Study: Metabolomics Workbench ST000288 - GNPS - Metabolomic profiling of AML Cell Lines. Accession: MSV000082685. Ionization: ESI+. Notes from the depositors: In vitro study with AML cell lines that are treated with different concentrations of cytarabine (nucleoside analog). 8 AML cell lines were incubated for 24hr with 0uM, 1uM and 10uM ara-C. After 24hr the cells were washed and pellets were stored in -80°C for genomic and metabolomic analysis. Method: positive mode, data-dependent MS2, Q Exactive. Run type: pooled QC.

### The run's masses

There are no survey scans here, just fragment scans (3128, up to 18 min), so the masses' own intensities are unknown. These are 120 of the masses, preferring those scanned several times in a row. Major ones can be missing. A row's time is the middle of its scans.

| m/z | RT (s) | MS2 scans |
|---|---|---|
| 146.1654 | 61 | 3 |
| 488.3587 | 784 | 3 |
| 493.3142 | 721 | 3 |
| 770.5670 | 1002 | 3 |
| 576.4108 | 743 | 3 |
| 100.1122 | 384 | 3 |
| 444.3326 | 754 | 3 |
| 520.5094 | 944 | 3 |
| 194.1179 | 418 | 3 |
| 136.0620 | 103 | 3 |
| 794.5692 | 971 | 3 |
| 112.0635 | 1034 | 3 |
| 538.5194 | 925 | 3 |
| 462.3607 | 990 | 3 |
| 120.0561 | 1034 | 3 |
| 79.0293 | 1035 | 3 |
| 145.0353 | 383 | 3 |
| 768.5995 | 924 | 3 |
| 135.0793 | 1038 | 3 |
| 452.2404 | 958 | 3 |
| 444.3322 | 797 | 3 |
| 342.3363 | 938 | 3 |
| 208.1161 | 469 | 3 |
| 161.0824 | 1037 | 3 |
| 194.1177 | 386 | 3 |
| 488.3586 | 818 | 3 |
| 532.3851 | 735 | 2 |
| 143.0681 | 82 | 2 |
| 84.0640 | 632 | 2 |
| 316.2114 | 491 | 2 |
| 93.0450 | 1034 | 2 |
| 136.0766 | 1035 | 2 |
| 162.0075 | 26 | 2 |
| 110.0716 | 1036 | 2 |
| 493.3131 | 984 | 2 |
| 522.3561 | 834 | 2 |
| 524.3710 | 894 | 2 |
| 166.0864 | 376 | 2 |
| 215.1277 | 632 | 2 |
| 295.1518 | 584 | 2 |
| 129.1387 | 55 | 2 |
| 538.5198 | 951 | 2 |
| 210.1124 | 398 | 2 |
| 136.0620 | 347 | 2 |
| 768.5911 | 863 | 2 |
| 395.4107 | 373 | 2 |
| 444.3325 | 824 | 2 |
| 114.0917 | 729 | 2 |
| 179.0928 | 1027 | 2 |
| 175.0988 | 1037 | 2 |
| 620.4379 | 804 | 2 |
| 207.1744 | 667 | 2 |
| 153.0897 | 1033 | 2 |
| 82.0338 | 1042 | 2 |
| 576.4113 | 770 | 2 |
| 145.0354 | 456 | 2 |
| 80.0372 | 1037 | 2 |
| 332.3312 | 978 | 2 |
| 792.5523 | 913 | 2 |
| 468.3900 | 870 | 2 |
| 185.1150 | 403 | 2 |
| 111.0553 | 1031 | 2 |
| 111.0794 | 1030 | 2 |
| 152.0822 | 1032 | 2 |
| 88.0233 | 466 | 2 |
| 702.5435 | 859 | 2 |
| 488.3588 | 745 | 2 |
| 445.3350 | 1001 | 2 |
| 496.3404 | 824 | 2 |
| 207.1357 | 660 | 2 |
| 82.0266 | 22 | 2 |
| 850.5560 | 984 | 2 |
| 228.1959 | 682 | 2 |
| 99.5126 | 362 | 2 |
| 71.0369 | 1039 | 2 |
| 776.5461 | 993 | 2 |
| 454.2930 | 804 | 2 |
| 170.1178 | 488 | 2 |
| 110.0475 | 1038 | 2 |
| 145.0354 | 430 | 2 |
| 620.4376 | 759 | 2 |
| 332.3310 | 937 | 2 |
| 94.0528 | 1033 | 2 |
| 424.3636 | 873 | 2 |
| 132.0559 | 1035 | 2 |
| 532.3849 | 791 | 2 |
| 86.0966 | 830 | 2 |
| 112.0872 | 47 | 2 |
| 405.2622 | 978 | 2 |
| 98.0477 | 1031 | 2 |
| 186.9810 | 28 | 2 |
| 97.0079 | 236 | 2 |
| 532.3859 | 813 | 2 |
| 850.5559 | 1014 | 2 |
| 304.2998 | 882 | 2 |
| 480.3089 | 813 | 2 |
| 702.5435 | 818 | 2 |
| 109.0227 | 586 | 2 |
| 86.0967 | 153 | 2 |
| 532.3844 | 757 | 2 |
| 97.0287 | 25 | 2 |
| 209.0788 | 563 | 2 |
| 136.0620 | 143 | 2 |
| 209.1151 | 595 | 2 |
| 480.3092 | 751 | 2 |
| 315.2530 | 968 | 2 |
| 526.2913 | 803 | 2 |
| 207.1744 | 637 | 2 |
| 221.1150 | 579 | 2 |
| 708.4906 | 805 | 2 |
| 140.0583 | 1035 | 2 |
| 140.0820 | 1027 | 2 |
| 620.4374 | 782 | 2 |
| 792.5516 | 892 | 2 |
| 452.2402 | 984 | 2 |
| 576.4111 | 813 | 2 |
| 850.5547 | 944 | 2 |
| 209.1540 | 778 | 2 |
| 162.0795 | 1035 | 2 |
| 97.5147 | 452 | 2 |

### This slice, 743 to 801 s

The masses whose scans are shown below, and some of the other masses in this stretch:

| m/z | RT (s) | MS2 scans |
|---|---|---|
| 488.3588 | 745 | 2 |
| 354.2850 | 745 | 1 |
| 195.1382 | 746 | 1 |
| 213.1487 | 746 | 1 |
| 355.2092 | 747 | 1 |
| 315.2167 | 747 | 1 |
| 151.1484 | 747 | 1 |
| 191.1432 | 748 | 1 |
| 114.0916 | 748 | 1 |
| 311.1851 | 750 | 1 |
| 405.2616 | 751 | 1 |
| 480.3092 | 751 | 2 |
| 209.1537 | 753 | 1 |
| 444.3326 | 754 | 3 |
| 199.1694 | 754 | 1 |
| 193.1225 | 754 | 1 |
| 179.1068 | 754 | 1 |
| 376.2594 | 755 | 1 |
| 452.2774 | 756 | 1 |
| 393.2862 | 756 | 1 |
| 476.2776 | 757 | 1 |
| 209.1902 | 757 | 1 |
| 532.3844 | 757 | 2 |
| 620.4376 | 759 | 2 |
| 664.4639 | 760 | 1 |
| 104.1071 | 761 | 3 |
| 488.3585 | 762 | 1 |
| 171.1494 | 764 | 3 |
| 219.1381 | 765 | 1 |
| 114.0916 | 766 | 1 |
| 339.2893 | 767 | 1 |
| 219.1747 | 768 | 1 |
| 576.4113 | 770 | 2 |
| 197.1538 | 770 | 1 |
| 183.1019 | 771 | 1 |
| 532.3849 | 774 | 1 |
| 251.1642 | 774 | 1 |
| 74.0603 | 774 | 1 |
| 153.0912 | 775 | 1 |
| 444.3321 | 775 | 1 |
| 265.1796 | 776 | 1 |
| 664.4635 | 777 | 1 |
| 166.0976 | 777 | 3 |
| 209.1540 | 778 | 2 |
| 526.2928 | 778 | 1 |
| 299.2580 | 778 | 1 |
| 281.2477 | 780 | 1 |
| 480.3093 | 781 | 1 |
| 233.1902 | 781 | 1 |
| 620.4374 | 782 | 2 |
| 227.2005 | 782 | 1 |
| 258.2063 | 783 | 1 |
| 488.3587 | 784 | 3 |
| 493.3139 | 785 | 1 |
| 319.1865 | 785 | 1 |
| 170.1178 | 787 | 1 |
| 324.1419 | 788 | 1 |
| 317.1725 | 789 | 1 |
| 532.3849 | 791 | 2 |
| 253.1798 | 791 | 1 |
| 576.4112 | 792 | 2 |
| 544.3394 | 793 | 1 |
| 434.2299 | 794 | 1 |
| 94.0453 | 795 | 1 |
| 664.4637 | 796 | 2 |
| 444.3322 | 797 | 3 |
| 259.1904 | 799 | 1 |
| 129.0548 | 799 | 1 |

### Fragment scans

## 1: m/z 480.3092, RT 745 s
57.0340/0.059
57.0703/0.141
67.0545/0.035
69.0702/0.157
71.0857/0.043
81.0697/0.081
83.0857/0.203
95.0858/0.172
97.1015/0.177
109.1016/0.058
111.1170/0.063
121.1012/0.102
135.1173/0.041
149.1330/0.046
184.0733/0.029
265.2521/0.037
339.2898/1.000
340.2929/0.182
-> Lipid: LPE 18:1 (C23H46NO7P, [M+H]+).
Peaks:
  57.0340 C3H5O+
  57.0703 C4H9+
  69.0702 C5H9+
  71.0857 C5H11+
  81.0697 C6H9+
  83.0857 C6H11+
  95.0858 C7H11+
  97.1015 C7H13+
  109.1016 C8H13+
  111.1170 C8H15+
  121.1012 C9H13+
  135.1173 C10H15+
  149.1330 C11H17+
  339.2898 C21H39O3+ loss of C2H8NO4P

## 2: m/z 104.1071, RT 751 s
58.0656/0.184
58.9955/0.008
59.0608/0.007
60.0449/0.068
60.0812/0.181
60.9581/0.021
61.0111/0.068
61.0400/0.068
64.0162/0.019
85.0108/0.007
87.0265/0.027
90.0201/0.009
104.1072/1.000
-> Likely Choline, C[N+](C)(C)CCO (C5H14NO, [M]+). Class: Organonitrogen compounds.
Candidates for C5H14NO [M]+, with the chance of each:
  Choline, C[N+](C)(C)CCO 0.89
  none of these 0.11
Peaks:
  58.0656 C3H8N+ dimethyliminium
  60.0449 C2H6NO+ loss of C3H8
  60.0812 C3H10N+ protonated trimethylamine
  104.1072 C5H14NO+ (precursor)

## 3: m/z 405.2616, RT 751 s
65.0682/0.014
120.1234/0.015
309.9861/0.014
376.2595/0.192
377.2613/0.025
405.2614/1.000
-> Ion formula probably C22H38NaO5+.
Candidates for C22H38O5 [M+Na]+, with the chance of each:
  misoprostol, CCCCC(C)(O)CC=CC1C(O)CC(=O)C1CCCCCCC(=O)OC 0.27
  none of these 0.73

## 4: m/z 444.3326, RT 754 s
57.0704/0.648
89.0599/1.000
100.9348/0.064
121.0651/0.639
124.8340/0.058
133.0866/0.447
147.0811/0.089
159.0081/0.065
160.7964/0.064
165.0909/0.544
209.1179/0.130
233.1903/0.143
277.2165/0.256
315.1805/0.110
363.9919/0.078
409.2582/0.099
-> Likely CC(C)(C)CC(C)(C)c1ccc(OCCOCCOCCOCCOCCO)cc1 (C24H42O6, [M+NH4]+). Class: Benzene and substituted derivatives.
Candidates for C24H42O6 [M+NH4]+, with the chance of each:
  CC(C)(C)CC(C)(C)c1ccc(OCCOCCOCCOCCOCCO)cc1 0.74
  none of these 0.26
Peaks:
  57.0704 C4H9+ (piece *C(C)(C)C)
  121.0651 C8H9O+
  147.0811 C10H11O+
  165.0909 C10H13O2+
  209.1179 C12H17O3+
  233.1903 C16H25O+ (piece *CCOc1ccc(C(C)(C)CC(C)(C)C)cc1)
  315.1805 C16H27O6+ (piece *c1ccc(OCCOCCOCCOCCOCCO)cc1)

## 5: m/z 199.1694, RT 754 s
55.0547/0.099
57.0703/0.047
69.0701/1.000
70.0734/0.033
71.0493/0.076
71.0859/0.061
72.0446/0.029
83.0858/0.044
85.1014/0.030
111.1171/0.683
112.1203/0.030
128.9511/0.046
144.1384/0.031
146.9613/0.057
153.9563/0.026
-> The ion is C12H23O2+.
Candidates for C12H24O3 [M+H-H2O]+, with the chance of each:
  CC(C)C(=O)OCC(C)(C)C(O)C(C)C 0.16
  none of these 0.84
Peaks:
  55.0547 C4H7+ loss of C8H16O2
  57.0703 C4H9+ loss of C8H14O2
  69.0701 C5H9+ loss of C7H14O2
  71.0493 C4H7O+ loss of C8H16O
  71.0859 C5H11+ loss of C7H12O2
  83.0858 C6H11+ loss of C6H12O2
  111.1171 C8H15+ loss of C4H8O2

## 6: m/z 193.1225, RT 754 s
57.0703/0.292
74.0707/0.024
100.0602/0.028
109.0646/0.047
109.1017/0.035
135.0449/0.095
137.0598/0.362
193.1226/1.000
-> Likely formula C12H16O2 ([M+H]+, ion C12H17O2+). Class: Benzene and substituted derivatives.
Candidates for C12H16O2 [M+H]+, with the chance of each:
  3-tert-butyl-4-methoxybenzaldehyde, COc1ccc(C=O)cc1C(C)(C)C 0.10
  5-tert-butyl-2-methoxybenzaldehyde, COc1ccc(C(C)(C)C)cc1C=O 0.05
  none of these 0.85
Peaks:
  57.0703 C4H9+ loss of C8H8O2
  109.0646 C7H9O+ loss of C5H8O
  109.1017 C8H13+ loss of C4H4O2
  135.0449 C8H7O2+ loss of C4H10
  137.0598 C8H9O2+ loss of C4H8
  193.1226 C12H17O2+ (precursor)

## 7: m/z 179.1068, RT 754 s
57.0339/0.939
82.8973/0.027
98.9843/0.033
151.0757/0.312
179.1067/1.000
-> Likely formula C11H14O2 ([M+H]+, ion C11H15O2+).
Candidates for C11H14O2 [M+H]+, with the chance of each:
  1-(4-ethoxyphenyl)propan-1-one, CCOc1ccc(C(=O)CC)cc1 0.23
  Methyl isoeugenol, CC=Cc1ccc(OC)c(OC)c1 0.04
  none of these 0.73
Peaks:
  57.0339 C3H5O+ loss of C8H10O
  151.0757 C9H11O2+ loss of C2H4
  179.1067 C11H15O2+ (precursor)

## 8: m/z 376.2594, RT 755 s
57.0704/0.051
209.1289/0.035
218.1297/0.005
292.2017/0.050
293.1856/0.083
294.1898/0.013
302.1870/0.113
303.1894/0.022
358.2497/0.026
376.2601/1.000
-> The ion is C21H34N3O3+.
Peaks:
  57.0704 C4H9+
  209.1289 C11H17N2O2+ loss of C10H17NO
  218.1297 C12H16N3O+ loss of C9H18O2
  292.2017 C16H26N3O2+ loss of C5H8O
  293.1856 C16H25N2O3+ loss of C5H9N
  302.1870 C17H24N3O2+ loss of C4H10O
  358.2497 C21H32N3O2+ loss of H2O
  376.2601 C21H34N3O3+ (precursor)

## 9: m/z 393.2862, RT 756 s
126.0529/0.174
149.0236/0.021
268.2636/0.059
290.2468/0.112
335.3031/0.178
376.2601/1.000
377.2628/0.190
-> Ion formula probably C21H37N4O3+.
Candidates for C21H33N3O3 [M+NH4]+, with the chance of each:
  CC(C)(C)C(=O)Nc1cc(NC(=O)C(C)(C)C)cc(NC(=O)C(C)(C)C)c1 0.19
  1-N,3-N,5-N-tributylbenzene-1,3,5-tricarboxamide, CCCCNC(=O)c1cc(C(=O)NCCCC)cc(C(=O)NCCCC)c1 0.04
  none of these 0.77
Peaks:
  268.2636 C17H34NO+ loss of C4H3N3O2
  290.2468 C17H30N4+•
  376.2601 C21H34N3O3+ loss of NH3

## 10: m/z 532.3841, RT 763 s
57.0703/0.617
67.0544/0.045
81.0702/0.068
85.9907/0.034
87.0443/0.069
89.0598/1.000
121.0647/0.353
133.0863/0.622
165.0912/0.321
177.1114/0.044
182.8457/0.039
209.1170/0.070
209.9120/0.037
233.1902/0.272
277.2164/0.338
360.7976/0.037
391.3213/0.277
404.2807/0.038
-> Likely CC(C)(C)CC(C)(C)c1ccc(OCCOCCOCCOCCOCCOCCOCCO)cc1 (C28H50O8, [M+NH4]+). Class: Benzene and substituted derivatives.
Candidates for C28H50O8 [M+NH4]+, with the chance of each:
  CC(C)(C)CC(C)(C)c1ccc(OCCOCCOCCOCCOCCOCCOCCO)cc1 0.77
  none of these 0.23
Peaks:
  57.0703 C4H9+ (piece *C(C)(C)C)
  67.0544 C5H7+
  81.0702 C6H9+
  87.0443 C4H7O2+
  121.0647 C8H9O+
  165.0912 C10H13O2+
  209.1170 C12H17O3+
  233.1902 C16H25O+ (piece *CCOc1ccc(C(C)(C)CC(C)(C)C)cc1)
  277.2164 C18H29O2+ (piece *CCOCCOc1ccc(C(C)(C)CC(C)(C)C)cc1)
  391.3213 C25H43O3+

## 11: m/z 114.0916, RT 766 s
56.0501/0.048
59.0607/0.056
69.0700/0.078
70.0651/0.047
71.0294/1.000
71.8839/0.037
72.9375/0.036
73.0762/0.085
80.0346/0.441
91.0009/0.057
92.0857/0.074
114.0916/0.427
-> Ion formula probably C6H12NO+. Much of the strong signal is not assigned to this ion.

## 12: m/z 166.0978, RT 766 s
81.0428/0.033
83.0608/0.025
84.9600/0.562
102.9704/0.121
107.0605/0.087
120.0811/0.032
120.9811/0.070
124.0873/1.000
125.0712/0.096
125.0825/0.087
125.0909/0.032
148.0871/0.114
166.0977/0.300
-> Ion formula probably C8H12N3O+.
Candidates for C8H11N3O [M+H]+, with the chance of each:
  N-(4,6-dimethylpyrimidin-2-yl)acetamide, CC(=O)Nc1nc(C)cc(C)n1 0.04
  1-(4,6-dimethyl-1,3,5-triazin-2-yl)propan-2-one, CC(=O)Cc1nc(C)nc(C)n1 0.03
  N-(2,6-dimethylpyrimidin-4-yl)acetamide, CC(=O)Nc1cc(C)nc(C)n1 (in silico) 0.03
  none of these 0.90
Peaks:
  107.0605 C6H7N2+ loss of C2H5NO
  124.0873 C6H10N3+ loss of C2H2O
  125.0712 C6H9N2O+ loss of C2H3N
  148.0871 C8H10N3+ loss of H2O
  166.0977 C8H12N3O+ (precursor)

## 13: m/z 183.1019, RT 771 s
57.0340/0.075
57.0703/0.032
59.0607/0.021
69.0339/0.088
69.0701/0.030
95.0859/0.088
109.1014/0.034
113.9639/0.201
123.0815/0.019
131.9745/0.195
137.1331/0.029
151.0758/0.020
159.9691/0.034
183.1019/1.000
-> Ion formula probably C10H15O3+.

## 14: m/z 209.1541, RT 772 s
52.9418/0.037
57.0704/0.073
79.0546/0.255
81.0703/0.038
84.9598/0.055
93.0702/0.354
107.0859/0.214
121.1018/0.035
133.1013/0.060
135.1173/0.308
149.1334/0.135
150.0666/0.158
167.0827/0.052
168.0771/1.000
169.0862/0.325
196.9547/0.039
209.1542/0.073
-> The ion is C13H21O2+.

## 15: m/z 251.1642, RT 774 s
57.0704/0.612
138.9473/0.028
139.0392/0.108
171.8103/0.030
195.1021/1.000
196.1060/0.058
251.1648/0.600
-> Likely 3,5-Di-Tert-Butyl-4-Hydroxybenzoic Acid, CC(C)(C)c1cc(C(=O)O)cc(C(C)(C)C)c1O (C15H22O3, [M+H]+). Class: Benzene and substituted derivatives.
Candidates for C15H22O3 [M+H]+, with the chance of each:
  3,5-Di-Tert-Butyl-4-Hydroxybenzoic Acid, CC(C)(C)c1cc(C(=O)O)cc(C(C)(C)C)c1O 0.71
  none of these 0.29
Peaks:
  57.0704 C4H9+ (piece *C(C)(C)C)
  139.0392 C7H7O3+ loss of C8H16
  195.1021 C11H15O3+ (piece *c1cc(C(=O)O)cc(C(C)(C)C)c1O)
  251.1648 C15H23O3+ (precursor)

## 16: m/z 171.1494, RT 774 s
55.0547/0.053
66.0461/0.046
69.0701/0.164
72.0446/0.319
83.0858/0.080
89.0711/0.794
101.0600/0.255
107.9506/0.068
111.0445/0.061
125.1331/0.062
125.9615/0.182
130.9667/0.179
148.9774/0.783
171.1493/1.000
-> [M+H]+ of C9H18N2O; a weak lead is 3-Cyclohexyl-1,1-dimethylurea, CN(C)C(=O)NC1CCCCC1 or something close to it.

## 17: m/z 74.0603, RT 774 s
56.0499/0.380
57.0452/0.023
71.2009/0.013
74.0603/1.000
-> Likely formula C3H7NO ([M+H]+, ion C3H8NO+).
Candidates for C3H7NO [M+H]+, with the chance of each:
  Aminoacetone, CC(=O)CN 0.24
  Acetone oxime, CC(C)=NO 0.06
  N-Methylacetamide, CNC(C)=O 0.03
  3-Aminopropanal, NCCC=O 0.03
  none of these 0.64
Peaks:
  56.0499 C3H6N+ loss of H2O
  74.0603 C3H8NO+ (precursor)

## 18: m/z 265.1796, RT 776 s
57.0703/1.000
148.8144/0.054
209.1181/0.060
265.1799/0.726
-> Likely formula C16H24O3 ([M+H]+, ion C16H25O3+).
Candidates for C16H24O3 [M+H]+, with the chance of each:
  Methyl 3,5-di-tert-butyl-4-hydroxybenzoate, COC(=O)c1cc(C(C)(C)C)c(O)c(C(C)(C)C)c1 0.50
  none of these 0.50
Peaks:
  57.0703 C4H9+
  209.1181 C12H17O3+ loss of C4H8
  265.1799 C16H25O3+ (precursor)

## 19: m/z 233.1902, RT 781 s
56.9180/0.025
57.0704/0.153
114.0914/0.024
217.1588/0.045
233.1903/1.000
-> Likely formula C16H24O ([M+H]+, ion C16H25O+).
Peaks:
  57.0704 C4H9+ loss of C12H16O
  217.1588 C15H21O+ loss of CH4
  233.1903 C16H25O+ (precursor)

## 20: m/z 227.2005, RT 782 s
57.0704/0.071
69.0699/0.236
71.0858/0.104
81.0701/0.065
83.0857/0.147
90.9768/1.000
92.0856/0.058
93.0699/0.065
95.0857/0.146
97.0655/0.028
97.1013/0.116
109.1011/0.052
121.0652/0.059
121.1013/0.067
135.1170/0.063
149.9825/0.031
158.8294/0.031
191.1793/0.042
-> Likely formula C14H26O2 ([M+H]+, ion C14H27O2+). Much of the strong signal is not assigned to this ion.

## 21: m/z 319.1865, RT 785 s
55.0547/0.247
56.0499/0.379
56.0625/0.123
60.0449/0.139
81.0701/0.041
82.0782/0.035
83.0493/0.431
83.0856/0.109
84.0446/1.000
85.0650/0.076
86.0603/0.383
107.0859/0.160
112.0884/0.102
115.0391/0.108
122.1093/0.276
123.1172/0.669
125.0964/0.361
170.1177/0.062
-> Likely formula C14H23NO6 ([M+NH4]+, ion C14H27N2O6+). Class: Fatty Acyls. This ion alone may not settle the call.
Peaks:
  55.0547 C4H7+
  56.0499 C3H6N+
  60.0449 C2H6NO+
  81.0701 C6H9+
  83.0493 C5H7O+
  83.0856 C6H11+
  84.0446 C4H6NO+
  85.0650 C5H9O+
  86.0603 C4H8NO+
  107.0859 C8H11+
  115.0391 C5H7O3+
  123.1172 C9H15+ loss of C5H12N2O6
  125.0964 C8H13O+ loss of C6H14N2O5
  170.1177 C9H16NO2+ loss of C5H11NO4

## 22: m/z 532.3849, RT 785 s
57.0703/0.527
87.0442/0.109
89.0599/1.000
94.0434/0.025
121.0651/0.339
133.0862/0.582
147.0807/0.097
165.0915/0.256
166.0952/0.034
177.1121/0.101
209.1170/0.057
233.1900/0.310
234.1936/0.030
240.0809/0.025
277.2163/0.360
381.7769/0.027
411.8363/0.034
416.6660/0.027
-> Likely CC(C)(C)CC(C)(C)c1ccc(OCCOCCOCCOCCOCCOCCOCCO)cc1 (C28H50O8, [M+NH4]+). Class: Benzene and substituted derivatives.
Candidates for C28H50O8 [M+NH4]+, with the chance of each:
  CC(C)(C)CC(C)(C)c1ccc(OCCOCCOCCOCCOCCOCCOCCO)cc1 0.78
  none of these 0.22
Peaks:
  57.0703 C4H9+ (piece *C(C)(C)C)
  87.0442 C4H7O2+
  121.0651 C8H9O+
  147.0807 C10H11O+
  165.0915 C10H13O2+
  209.1170 C12H17O3+
  233.1900 C16H25O+ (piece *CCOc1ccc(C(C)(C)CC(C)(C)C)cc1)
  277.2163 C18H29O2+ (piece *CCOCCOc1ccc(C(C)(C)CC(C)(C)C)cc1)

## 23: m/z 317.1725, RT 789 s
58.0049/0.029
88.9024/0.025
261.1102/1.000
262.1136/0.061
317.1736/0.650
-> Ion formula probably C17H26NaO4+.
Peaks:
  261.1102 C13H18NaO4+ loss of C4H8
  317.1736 C17H26NaO4+ (precursor)

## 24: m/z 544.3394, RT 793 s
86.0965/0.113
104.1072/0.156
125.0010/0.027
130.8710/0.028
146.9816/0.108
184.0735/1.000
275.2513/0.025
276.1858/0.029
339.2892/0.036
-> A weak lead: LPC 20:4, C28H50NO7P, [M+H]+.
Peaks:
  86.0965 C5H12N+
  104.1072 C5H14NO+
  184.0735 C5H15NO4P+

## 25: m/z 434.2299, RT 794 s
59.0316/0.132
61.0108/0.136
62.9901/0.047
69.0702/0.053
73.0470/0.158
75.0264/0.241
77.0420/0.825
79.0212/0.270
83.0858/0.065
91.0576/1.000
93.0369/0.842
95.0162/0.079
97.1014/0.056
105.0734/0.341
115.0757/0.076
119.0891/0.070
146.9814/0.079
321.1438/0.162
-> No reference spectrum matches. Formula: undetermined.

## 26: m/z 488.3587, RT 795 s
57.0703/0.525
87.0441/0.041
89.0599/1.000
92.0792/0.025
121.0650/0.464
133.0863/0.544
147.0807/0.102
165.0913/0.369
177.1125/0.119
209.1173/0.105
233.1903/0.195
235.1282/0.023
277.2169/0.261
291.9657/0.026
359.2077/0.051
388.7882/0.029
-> Likely CC(C)(C)CC(C)(C)c1ccc(OCCOCCOCCOCCOCCOCCO)cc1 (C26H46O7, [M+NH4]+). Class: Benzene and substituted derivatives.
Candidates for C26H46O7 [M+NH4]+, with the chance of each:
  CC(C)(C)CC(C)(C)c1ccc(OCCOCCOCCOCCOCCOCCO)cc1 0.77
  none of these 0.23
Peaks:
  57.0703 C4H9+ (piece *C(C)(C)C)
  87.0441 C4H7O2+
  121.0650 C8H9O+
  147.0807 C10H11O+
  165.0913 C10H13O2+
  209.1173 C12H17O3+
  233.1903 C16H25O+ (piece *CCOc1ccc(C(C)(C)CC(C)(C)C)cc1)
  359.2077 C18H31O7+ (piece *c1ccc(OCCOCCOCCOCCOCCOCCO)cc1)

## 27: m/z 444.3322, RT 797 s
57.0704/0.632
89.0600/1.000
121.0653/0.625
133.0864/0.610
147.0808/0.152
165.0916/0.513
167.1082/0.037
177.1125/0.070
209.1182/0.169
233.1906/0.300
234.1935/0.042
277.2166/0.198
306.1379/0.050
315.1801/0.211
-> Likely CC(C)(C)CC(C)(C)c1ccc(OCCOCCOCCOCCOCCO)cc1 (C24H42O6, [M+NH4]+). Class: Benzene and substituted derivatives.
Candidates for C24H42O6 [M+NH4]+, with the chance of each:
  CC(C)(C)CC(C)(C)c1ccc(OCCOCCOCCOCCOCCO)cc1 0.75
  none of these 0.25
Peaks:
  57.0704 C4H9+ (piece *C(C)(C)C)
  121.0653 C8H9O+
  147.0808 C10H11O+
  165.0916 C10H13O2+
  209.1182 C12H17O3+
  233.1906 C16H25O+ (piece *CCOc1ccc(C(C)(C)CC(C)(C)C)cc1)
  315.1801 C16H27O6+ (piece *c1ccc(OCCOCCOCCOCCOCCO)cc1)

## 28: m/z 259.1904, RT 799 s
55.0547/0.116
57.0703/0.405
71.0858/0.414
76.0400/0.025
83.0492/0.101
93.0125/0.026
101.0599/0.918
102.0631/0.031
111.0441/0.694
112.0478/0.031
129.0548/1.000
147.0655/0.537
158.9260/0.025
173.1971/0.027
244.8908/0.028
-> [M+H]+ of C14H26O4; probably Mono(2-ethylhexyl) adipate, CCCCC(CC)COC(=O)CCCCC(=O)O or a near isomer. Class: Fatty Acyls.
Candidates for C14H26O4 [M+H]+, with the chance of each:
  Mono(2-ethylhexyl) adipate, CCCCC(CC)COC(=O)CCCCC(=O)O 0.40
  Diisobutyl adipate, CC(C)COC(=O)CCCCC(=O)OCC(C)C 0.04
  none of these 0.56
Peaks:
  55.0547 C4H7+
  57.0703 C4H9+
  71.0858 C5H11+ loss of C9H16O4
  83.0492 C5H7O+ loss of C9H20O3
  101.0599 C5H9O2+ loss of C9H18O2
  111.0441 C6H7O2+
  129.0548 C6H9O3+ loss of C8H18O
  147.0655 C6H11O4+ loss of C8H16

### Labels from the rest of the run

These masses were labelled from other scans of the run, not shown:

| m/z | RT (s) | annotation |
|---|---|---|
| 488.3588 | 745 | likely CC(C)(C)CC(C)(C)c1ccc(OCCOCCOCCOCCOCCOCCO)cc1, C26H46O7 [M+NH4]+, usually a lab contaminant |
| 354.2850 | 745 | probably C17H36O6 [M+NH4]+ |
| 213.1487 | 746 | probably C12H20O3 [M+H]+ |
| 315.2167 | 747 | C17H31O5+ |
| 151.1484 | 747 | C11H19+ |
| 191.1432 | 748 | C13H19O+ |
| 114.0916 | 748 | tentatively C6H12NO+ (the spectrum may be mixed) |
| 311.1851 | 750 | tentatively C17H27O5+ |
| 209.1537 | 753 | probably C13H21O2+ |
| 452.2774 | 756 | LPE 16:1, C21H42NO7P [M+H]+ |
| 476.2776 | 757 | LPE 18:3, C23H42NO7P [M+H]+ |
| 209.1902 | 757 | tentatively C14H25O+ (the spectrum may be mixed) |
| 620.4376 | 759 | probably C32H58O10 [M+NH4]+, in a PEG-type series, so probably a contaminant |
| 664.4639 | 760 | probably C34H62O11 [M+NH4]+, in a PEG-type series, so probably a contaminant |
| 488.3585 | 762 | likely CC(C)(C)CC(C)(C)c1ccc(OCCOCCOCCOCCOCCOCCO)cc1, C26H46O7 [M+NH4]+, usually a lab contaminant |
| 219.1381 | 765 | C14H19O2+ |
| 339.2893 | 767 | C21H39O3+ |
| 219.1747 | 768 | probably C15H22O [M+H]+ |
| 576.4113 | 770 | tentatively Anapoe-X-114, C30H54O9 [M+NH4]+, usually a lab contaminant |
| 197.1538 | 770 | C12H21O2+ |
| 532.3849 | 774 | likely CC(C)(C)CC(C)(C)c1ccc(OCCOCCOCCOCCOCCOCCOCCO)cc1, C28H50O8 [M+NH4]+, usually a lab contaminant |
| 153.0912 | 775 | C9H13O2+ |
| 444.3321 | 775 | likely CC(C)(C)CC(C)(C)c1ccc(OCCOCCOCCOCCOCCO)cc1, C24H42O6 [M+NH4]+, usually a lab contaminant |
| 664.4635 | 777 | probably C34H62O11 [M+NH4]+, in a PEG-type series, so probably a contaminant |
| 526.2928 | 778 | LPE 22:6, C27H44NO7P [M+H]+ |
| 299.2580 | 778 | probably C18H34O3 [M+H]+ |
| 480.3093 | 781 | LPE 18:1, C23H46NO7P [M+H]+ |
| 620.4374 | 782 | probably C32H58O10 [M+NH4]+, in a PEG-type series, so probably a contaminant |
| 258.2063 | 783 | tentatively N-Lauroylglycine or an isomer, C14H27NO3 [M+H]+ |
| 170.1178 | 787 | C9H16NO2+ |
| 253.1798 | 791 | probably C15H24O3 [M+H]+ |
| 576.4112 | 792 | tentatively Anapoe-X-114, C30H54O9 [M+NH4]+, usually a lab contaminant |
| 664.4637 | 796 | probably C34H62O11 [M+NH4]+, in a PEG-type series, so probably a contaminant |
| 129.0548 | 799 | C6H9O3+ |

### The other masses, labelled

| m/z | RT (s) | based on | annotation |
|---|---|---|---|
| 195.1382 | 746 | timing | probably [M+H-H2O]+ of the molecule that gives 213.1487 (C12H20O3) |
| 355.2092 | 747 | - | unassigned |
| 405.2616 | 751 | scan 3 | tentatively C22H38NaO5+ |
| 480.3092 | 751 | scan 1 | LPE 18:1, C23H46NO7P [M+H]+ |
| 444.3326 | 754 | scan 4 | likely CC(C)(C)CC(C)(C)c1ccc(OCCOCCOCCOCCOCCO)cc1, C24H42O6 [M+NH4]+, usually a lab contaminant |
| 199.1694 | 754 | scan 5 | C12H23O2+ |
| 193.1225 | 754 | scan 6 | probably C12H16O2 [M+H]+ |
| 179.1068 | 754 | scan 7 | probably C11H14O2 [M+H]+ |
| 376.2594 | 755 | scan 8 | C21H34N3O3+ |
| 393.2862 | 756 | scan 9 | tentatively C21H37N4O3+ |
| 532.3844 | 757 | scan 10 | likely CC(C)(C)CC(C)(C)c1ccc(OCCOCCOCCOCCOCCOCCOCCO)cc1, C28H50O8 [M+NH4]+, usually a lab contaminant |
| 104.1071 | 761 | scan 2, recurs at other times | likely Choline, C5H14NO [M]+ (perhaps background, or a peak's tail) |
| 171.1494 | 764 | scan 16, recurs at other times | tentatively 3-Cyclohexyl-1,1-dimethylurea or an isomer, C9H18N2O [M+H]+ (perhaps background, or a peak's tail) |
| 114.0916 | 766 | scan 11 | tentatively C6H12NO+ (the spectrum may be mixed) |
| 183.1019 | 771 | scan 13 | tentatively C10H15O3+ |
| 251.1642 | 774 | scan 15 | likely 3,5-Di-Tert-Butyl-4-Hydroxybenzoic Acid, C15H22O3 [M+H]+, usually a lab contaminant |
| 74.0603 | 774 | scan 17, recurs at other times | probably C3H7NO [M+H]+ (perhaps background, or a peak's tail) |
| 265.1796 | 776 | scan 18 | probably C16H24O3 [M+H]+ |
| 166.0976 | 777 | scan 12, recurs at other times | tentatively C8H12N3O+ (perhaps background, or a peak's tail) |
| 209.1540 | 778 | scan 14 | probably C13H21O2+ |
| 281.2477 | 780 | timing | probably [M+H-H2O]+ of the molecule that gives 299.2580 (C18H34O3) |
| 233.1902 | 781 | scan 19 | probably C16H24O [M+H]+ |
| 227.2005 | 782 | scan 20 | probably C14H26O2 [M+H]+ (the spectrum may be mixed) |
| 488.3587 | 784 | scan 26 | likely CC(C)(C)CC(C)(C)c1ccc(OCCOCCOCCOCCOCCOCCO)cc1, C26H46O7 [M+NH4]+, usually a lab contaminant |
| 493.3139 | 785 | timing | probably [M+Na]+ of the molecule that gives 488.3587 (C26H46O7), usually a lab contaminant |
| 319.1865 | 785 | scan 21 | probably C14H23NO6 [M+NH4]+ |
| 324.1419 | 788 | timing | probably [M+Na]+ of the molecule that gives 319.1865 (C14H23NO6) |
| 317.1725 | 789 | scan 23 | tentatively C17H26NaO4+ |
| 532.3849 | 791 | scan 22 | likely CC(C)(C)CC(C)(C)c1ccc(OCCOCCOCCOCCOCCOCCOCCO)cc1, C28H50O8 [M+NH4]+, usually a lab contaminant |
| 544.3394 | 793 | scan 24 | tentatively LPC 20:4, C28H50NO7P [M+H]+ |
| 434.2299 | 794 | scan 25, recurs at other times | unassigned (perhaps background, or a peak's tail) |
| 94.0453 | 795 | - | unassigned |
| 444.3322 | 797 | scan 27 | likely CC(C)(C)CC(C)(C)c1ccc(OCCOCCOCCOCCOCCO)cc1, C24H42O6 [M+NH4]+, usually a lab contaminant |
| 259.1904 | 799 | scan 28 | likely Mono(2-ethylhexyl) adipate or an isomer, C14H26O4 [M+H]+, usually a lab contaminant |

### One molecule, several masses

- At 746 s, 2 masses probably come from one molecule, C12H20O3: 213.1487 [M+H]+ and 195.1382 [M+H-H2O]+.
- At 778 s, 2 masses probably come from one molecule, C18H34O3: 299.2580 [M+H]+ and 281.2477 [M+H-H2O]+.
- At 784 s, 2 masses probably come from one molecule, likely CC(C)(C)CC(C)(C)c1ccc(OCCOCCOCCOCCOCCOCCO)cc1 (C26H46O7), usually a lab contaminant: 488.3587 [M+NH4]+ and 493.3139 [M+Na]+.
- At 785 s, 2 masses probably come from one molecule, C14H23NO6: 319.1865 [M+NH4]+ and 324.1419 [M+Na]+.